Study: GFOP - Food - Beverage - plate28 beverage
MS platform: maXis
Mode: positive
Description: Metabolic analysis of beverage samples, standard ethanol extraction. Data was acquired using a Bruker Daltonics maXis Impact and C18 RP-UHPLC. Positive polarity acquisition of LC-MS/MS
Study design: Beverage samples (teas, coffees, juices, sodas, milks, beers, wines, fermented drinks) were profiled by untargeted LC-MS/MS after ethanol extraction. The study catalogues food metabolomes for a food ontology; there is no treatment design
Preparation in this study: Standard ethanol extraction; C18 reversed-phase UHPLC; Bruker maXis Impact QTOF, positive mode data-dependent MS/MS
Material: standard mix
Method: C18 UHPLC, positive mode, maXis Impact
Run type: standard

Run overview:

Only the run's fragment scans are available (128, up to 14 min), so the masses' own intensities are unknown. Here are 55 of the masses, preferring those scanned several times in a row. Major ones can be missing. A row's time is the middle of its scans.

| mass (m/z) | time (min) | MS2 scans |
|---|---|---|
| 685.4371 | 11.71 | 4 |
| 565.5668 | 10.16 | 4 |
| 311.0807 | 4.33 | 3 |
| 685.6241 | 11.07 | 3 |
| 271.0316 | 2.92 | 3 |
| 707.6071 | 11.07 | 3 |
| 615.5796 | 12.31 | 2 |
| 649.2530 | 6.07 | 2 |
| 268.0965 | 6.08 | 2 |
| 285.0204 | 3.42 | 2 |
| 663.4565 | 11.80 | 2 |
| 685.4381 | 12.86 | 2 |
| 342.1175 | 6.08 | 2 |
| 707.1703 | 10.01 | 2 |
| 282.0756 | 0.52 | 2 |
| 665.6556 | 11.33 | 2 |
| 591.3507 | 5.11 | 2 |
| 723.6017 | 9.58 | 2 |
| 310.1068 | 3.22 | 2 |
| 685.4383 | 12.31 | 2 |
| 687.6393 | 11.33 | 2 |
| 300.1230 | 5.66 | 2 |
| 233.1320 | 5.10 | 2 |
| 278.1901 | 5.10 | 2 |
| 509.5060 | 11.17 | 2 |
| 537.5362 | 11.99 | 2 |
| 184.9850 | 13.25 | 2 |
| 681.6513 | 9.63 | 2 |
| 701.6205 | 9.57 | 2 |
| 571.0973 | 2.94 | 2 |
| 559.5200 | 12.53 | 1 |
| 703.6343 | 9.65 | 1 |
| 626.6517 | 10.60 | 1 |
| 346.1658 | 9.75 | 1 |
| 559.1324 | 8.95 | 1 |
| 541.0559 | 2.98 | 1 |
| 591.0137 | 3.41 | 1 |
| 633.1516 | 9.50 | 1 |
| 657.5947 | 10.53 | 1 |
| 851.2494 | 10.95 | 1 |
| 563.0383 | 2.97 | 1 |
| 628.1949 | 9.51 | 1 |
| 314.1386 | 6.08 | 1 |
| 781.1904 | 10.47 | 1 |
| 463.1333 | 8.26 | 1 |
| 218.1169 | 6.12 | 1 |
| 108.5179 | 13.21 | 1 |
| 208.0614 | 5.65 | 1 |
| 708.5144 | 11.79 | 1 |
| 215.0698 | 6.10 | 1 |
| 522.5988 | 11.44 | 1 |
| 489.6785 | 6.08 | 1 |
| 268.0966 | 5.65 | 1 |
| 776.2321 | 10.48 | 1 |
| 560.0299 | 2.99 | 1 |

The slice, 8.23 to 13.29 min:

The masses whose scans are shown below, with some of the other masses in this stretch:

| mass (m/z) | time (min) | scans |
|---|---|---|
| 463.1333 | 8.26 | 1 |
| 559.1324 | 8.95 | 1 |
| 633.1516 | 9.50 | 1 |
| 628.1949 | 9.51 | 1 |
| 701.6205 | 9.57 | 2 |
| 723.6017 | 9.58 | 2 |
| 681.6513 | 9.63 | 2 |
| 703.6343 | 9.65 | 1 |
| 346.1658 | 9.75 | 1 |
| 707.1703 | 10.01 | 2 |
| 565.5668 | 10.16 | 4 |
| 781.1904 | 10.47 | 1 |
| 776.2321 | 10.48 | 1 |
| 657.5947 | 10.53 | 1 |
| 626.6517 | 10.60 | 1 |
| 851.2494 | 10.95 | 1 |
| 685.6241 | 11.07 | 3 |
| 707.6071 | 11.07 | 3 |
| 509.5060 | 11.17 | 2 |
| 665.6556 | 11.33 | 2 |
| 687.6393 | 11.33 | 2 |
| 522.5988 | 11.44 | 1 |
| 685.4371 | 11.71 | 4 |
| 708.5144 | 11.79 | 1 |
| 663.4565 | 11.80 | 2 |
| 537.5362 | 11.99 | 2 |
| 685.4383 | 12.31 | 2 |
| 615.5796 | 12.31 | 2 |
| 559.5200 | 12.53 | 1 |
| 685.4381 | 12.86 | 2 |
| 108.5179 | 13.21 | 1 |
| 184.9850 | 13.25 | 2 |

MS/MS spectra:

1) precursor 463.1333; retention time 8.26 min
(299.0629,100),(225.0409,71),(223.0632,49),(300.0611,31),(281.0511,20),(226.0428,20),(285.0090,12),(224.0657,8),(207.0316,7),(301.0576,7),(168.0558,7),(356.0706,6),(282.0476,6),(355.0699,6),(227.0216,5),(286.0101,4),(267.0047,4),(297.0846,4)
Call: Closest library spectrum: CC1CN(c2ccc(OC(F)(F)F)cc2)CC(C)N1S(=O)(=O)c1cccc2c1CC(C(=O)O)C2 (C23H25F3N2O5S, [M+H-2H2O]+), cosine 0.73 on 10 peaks; too weak to name it.

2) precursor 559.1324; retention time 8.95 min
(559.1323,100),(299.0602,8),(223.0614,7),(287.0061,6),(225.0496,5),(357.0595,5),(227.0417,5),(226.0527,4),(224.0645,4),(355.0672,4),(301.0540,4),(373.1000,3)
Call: Likely siloxane background ion. A better scan would help confirm this. Estimated probability 0.93.

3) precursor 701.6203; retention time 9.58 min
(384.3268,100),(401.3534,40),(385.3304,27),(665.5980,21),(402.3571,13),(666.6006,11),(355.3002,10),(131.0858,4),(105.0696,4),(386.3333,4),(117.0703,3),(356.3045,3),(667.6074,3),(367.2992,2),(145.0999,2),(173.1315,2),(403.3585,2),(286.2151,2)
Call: Tentative composition C44H81N2O4+. Estimated probability 0.67. Likely class: Fatty Acyls.
Peaks: 131.0858 C10H11+; 355.3002 C25H39O+; 384.3268 C26H42NO+; 401.3534 C26H45N2O+; 665.5980 C44H77N2O2+ (loss of 2 H2O); 666.6006 C44H78N2O2+•
Candidates for C44H80N2O4 [M+H]+, with the chance of each: CCCCCCC(O)CCCCCCCCCCC(=O)NCc1cccc(CNC(=O)CCCCCCCCCCC(O)CCCCCC)c1 (0.28); CCCCCCC(O)CCCCCCCCCCC(=O)NCc1ccc(CNC(=O)CCCCCCCCCCC(O)CCCCCC)cc1 (0.17); CCCCCCCC(O)CCCCCCCCCC(=O)NCc1cccc(CNC(=O)CCCCCCCCCC(O)CCCCCCC)c1 (0.03); none of these (0.52)

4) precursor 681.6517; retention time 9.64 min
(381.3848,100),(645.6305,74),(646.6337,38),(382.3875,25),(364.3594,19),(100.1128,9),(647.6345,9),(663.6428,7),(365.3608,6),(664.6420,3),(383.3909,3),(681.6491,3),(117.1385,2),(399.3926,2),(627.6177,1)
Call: Tentatively CCCCCCC(O)CCCCCCCCCCC(=O)NCCCCCCNC(=O)CCCCCCCCCCC(O)CCCCCC or a related isomer (C42H84N2O4, [M+H]+). Estimated probability 0.51. Likely class: Fatty Acyls.
Peaks: 100.1128 C6H14N+; 364.3594 C24H46NO+; 381.3848 C24H49N2O+; 645.6305 C42H81N2O2+ (loss of 2 H2O); 663.6428 C42H83N2O3+ (loss of H2O); 681.6491 C42H85N2O4+ (precursor)

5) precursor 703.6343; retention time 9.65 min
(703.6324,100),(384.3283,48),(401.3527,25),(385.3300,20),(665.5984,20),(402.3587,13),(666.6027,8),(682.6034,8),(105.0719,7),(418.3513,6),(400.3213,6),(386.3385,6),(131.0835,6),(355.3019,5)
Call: Elutes with scan 4, and together they fit one molecule, C42H84N2O4, as [M+H]+ there and [M+Na]+ here. So this ion is probably C42H84N2NaO4+.

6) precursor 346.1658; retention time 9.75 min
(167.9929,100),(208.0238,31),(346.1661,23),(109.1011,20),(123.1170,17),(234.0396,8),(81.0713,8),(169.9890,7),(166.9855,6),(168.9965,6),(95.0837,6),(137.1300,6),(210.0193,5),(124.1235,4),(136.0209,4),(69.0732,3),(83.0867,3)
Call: Tentative composition C19H24NO5+. This spectrum alone may not be enough to confirm it. Estimated probability 0.72.
Peaks: 109.1011 C8H13+; 123.1170 C9H15+; 208.0238 C9H6NO5+; 234.0396 C11H8NO5+; 346.1661 C19H24NO5+ (precursor)

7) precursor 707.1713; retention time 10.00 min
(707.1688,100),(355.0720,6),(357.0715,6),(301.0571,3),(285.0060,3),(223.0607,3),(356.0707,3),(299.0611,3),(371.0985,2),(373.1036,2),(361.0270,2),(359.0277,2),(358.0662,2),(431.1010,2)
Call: Likely siloxane background ion. A better scan would help confirm this. Estimated probability 0.93.

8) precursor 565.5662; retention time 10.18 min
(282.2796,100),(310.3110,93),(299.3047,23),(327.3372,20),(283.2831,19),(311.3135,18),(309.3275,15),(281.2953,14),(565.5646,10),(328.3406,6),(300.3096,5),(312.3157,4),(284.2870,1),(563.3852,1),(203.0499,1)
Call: Tentatively N-[2-(hexadecanoylamino)ethyl]octadecanamide, CCCCCCCCCCCCCCCCCC(=O)NCCNC(=O)CCCCCCCCCCCCCCC or a related isomer (C36H72N2O2, [M+H]+). Estimated probability 0.52. Likely class: Fatty Acyls.
Peaks: 281.2953 C18H37N2+; 282.2796 C18H36NO+; 299.3047 C18H39N2O+; 309.3275 C20H41N2+; 310.3110 C20H40NO+; 327.3372 C20H43N2O+; 565.5646 C36H73N2O2+ (precursor)
Candidates for C36H72N2O2 [M+H]+, with the chance of each: N-[2-(hexadecanoylamino)ethyl]octadecanamide, CCCCCCCCCCCCCCCCCC(=O)NCCNC(=O)CCCCCCCCCCCCCCC (0.43); none of these (0.57)

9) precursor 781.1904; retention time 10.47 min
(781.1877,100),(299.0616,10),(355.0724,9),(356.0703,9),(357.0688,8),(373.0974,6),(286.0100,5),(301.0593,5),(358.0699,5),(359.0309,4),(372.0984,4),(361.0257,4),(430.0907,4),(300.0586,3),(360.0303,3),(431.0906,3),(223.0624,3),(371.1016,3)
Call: Likely siloxane background ion. A better scan would help confirm this. Estimated probability 0.93.

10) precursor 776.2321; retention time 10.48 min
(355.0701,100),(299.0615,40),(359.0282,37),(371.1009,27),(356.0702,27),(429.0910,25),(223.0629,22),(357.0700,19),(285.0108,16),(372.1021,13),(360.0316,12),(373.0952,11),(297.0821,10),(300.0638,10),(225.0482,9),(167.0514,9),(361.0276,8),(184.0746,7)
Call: Likely siloxane background ion. Estimated probability 0.95.

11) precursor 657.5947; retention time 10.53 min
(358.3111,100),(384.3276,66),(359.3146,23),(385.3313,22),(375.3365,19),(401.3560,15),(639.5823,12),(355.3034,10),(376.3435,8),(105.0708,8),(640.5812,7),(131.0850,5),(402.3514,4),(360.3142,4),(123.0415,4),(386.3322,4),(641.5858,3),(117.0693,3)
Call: Tentative composition C42H77N2O3+. Estimated probability 0.61.
Peaks: 105.0708 C8H9+; 131.0850 C10H11+; 358.3111 C24H40NO+; 375.3365 C24H43N2O+; 384.3276 C26H42NO+; 639.5823 C42H75N2O2+ (loss of H2O)

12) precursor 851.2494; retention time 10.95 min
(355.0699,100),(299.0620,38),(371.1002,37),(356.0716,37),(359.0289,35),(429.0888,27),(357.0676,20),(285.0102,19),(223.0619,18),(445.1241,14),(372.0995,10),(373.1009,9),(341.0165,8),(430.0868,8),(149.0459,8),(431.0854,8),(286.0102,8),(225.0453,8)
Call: Likely siloxane background ion. Estimated probability 0.95.

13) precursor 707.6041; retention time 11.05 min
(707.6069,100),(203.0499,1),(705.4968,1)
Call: Tentative composition C44H84ClN2S+. A better scan would help confirm this.

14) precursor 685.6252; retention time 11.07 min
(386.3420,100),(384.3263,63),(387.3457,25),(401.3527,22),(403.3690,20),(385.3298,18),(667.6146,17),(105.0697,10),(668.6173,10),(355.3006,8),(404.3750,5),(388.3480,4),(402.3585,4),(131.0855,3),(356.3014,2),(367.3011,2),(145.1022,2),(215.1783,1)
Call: Tentative composition C44H81N2O3+. Estimated probability 0.59.
Peaks: 105.0697 C8H9+; 355.3006 C25H39O+; 384.3263 C26H42NO+; 386.3420 C26H44NO+; 401.3527 C26H45N2O+; 403.3690 C26H47N2O+; 667.6146 C44H79N2O2+ (loss of H2O)
Candidates for C44H80N2O3 [M+H]+, with the chance of each: CCCCCCCCCCCCCCCCCC(=O)NCc1cccc(CNC(=O)CCCCCCCCCCC(O)CCCCCC)c1 (0.26); none of these (0.74)

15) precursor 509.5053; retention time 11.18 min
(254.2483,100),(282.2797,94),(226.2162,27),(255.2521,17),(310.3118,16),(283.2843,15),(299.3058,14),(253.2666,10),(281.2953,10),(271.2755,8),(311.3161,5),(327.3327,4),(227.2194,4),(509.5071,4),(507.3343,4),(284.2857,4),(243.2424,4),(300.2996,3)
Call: Tentatively N-[2-(tetradecanoylamino)ethyl]hexadecanamide, CCCCCCCCCCCCCCCC(=O)NCCNC(=O)CCCCCCCCCCCCC or a related isomer (C32H64N2O2, [M+H]+). Estimated probability 0.50. Likely class: Fatty Acyls.
Peaks: 226.2162 C14H28NO+; 254.2483 C16H32NO+; 271.2755 C16H35N2O+; 281.2953 C18H37N2+; 282.2797 C18H36NO+; 299.3058 C18H39N2O+; 310.3118 C20H40NO+; 509.5071 C32H65N2O2+ (precursor)

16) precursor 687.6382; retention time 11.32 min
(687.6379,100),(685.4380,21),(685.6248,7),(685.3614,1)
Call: The ion is C42H84N2NaO3+. This ion alone may not settle the call.

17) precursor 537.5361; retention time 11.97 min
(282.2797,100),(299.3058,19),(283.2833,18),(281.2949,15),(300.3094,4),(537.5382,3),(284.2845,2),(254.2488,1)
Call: Tentatively N-[2-(hexadecanoylamino)ethyl]hexadecanamide, CCCCCCCCCCCCCCCC(=O)NCCNC(=O)CCCCCCCCCCCCCCC or a related isomer (C34H68N2O2, [M+H]+). Estimated probability 0.68. Likely class: Fatty Acyls.
Peaks: 281.2949 C18H37N2+; 282.2797 C18H36NO+; 299.3058 C18H39N2O+; 537.5382 C34H69N2O2+ (precursor)

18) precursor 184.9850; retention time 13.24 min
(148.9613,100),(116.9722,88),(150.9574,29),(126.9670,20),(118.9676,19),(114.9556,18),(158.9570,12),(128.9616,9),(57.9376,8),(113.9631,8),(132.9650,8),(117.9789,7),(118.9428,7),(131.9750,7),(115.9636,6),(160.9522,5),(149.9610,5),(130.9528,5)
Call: Likely inorganic or metal-containing ion. Estimated probability 0.80.

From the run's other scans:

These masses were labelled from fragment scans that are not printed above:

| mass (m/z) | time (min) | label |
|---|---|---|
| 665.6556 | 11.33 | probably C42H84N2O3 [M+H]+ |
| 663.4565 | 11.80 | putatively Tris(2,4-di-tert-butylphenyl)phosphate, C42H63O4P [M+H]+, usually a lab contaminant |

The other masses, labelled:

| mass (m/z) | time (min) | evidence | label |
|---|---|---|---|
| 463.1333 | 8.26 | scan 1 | no label |
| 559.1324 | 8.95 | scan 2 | probably a siloxane background ion |
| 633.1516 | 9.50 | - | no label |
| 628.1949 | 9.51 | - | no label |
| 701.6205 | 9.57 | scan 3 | tentatively C44H81N2O4+ |
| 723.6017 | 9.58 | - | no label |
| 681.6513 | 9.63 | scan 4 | tentatively CCCCCCC(O)CCCCCCCCCCC(=O)NCCCCCCNC(=O)CCCCCCCCCCC(O)CCCCCC or an isomer, C42H84N2O4 [M+H]+, usually a lab contaminant |
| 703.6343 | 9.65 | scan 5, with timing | probably [M+Na]+ of the molecule that gives 681.6513 (C42H84N2O4), usually a lab contaminant |
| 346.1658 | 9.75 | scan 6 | tentatively C19H24NO5+ |
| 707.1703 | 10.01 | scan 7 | probably a siloxane background ion |
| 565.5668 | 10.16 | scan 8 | tentatively N-[2-(hexadecanoylamino)ethyl]octadecanamide or an isomer, C36H72N2O2 [M+H]+, usually a lab contaminant |
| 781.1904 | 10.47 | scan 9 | probably a siloxane background ion |
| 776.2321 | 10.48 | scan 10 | probably a siloxane background ion |
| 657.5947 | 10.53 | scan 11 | tentatively C42H77N2O3+ |
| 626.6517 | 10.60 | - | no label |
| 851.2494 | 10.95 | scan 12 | probably a siloxane background ion |
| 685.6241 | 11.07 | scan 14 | tentatively C44H81N2O3+ |
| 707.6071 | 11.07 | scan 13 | tentatively C44H84ClN2S+ |
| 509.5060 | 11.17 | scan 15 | tentatively N-[2-(tetradecanoylamino)ethyl]hexadecanamide or an isomer, C32H64N2O2 [M+H]+, usually a lab contaminant |
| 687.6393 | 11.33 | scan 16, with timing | probably [M+Na]+ of the molecule that gives 665.6556 (C42H84N2O3) |
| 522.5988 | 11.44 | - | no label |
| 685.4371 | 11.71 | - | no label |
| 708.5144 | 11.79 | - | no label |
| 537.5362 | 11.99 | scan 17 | tentatively N-[2-(hexadecanoylamino)ethyl]hexadecanamide or an isomer, C34H68N2O2 [M+H]+, usually a lab contaminant |
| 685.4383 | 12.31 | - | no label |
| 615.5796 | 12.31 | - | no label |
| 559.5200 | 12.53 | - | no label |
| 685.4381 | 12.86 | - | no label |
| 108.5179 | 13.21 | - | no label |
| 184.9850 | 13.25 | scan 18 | probably an inorganic or metal-containing ion |

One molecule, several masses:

- At 9.63 min, 2 masses probably come from one molecule, tentatively CCCCCCC(O)CCCCCCCCCCC(=O)NCCCCCCNC(=O)CCCCCCCCCCC(O)CCCCCC or an isomer (C42H84N2O4), usually a lab contaminant: 681.6513 [M+H]+ and 703.6343 [M+Na]+.
- At 11.33 min, 2 masses probably come from one molecule, C42H84N2O3: 665.6556 [M+H]+ and 687.6393 [M+Na]+.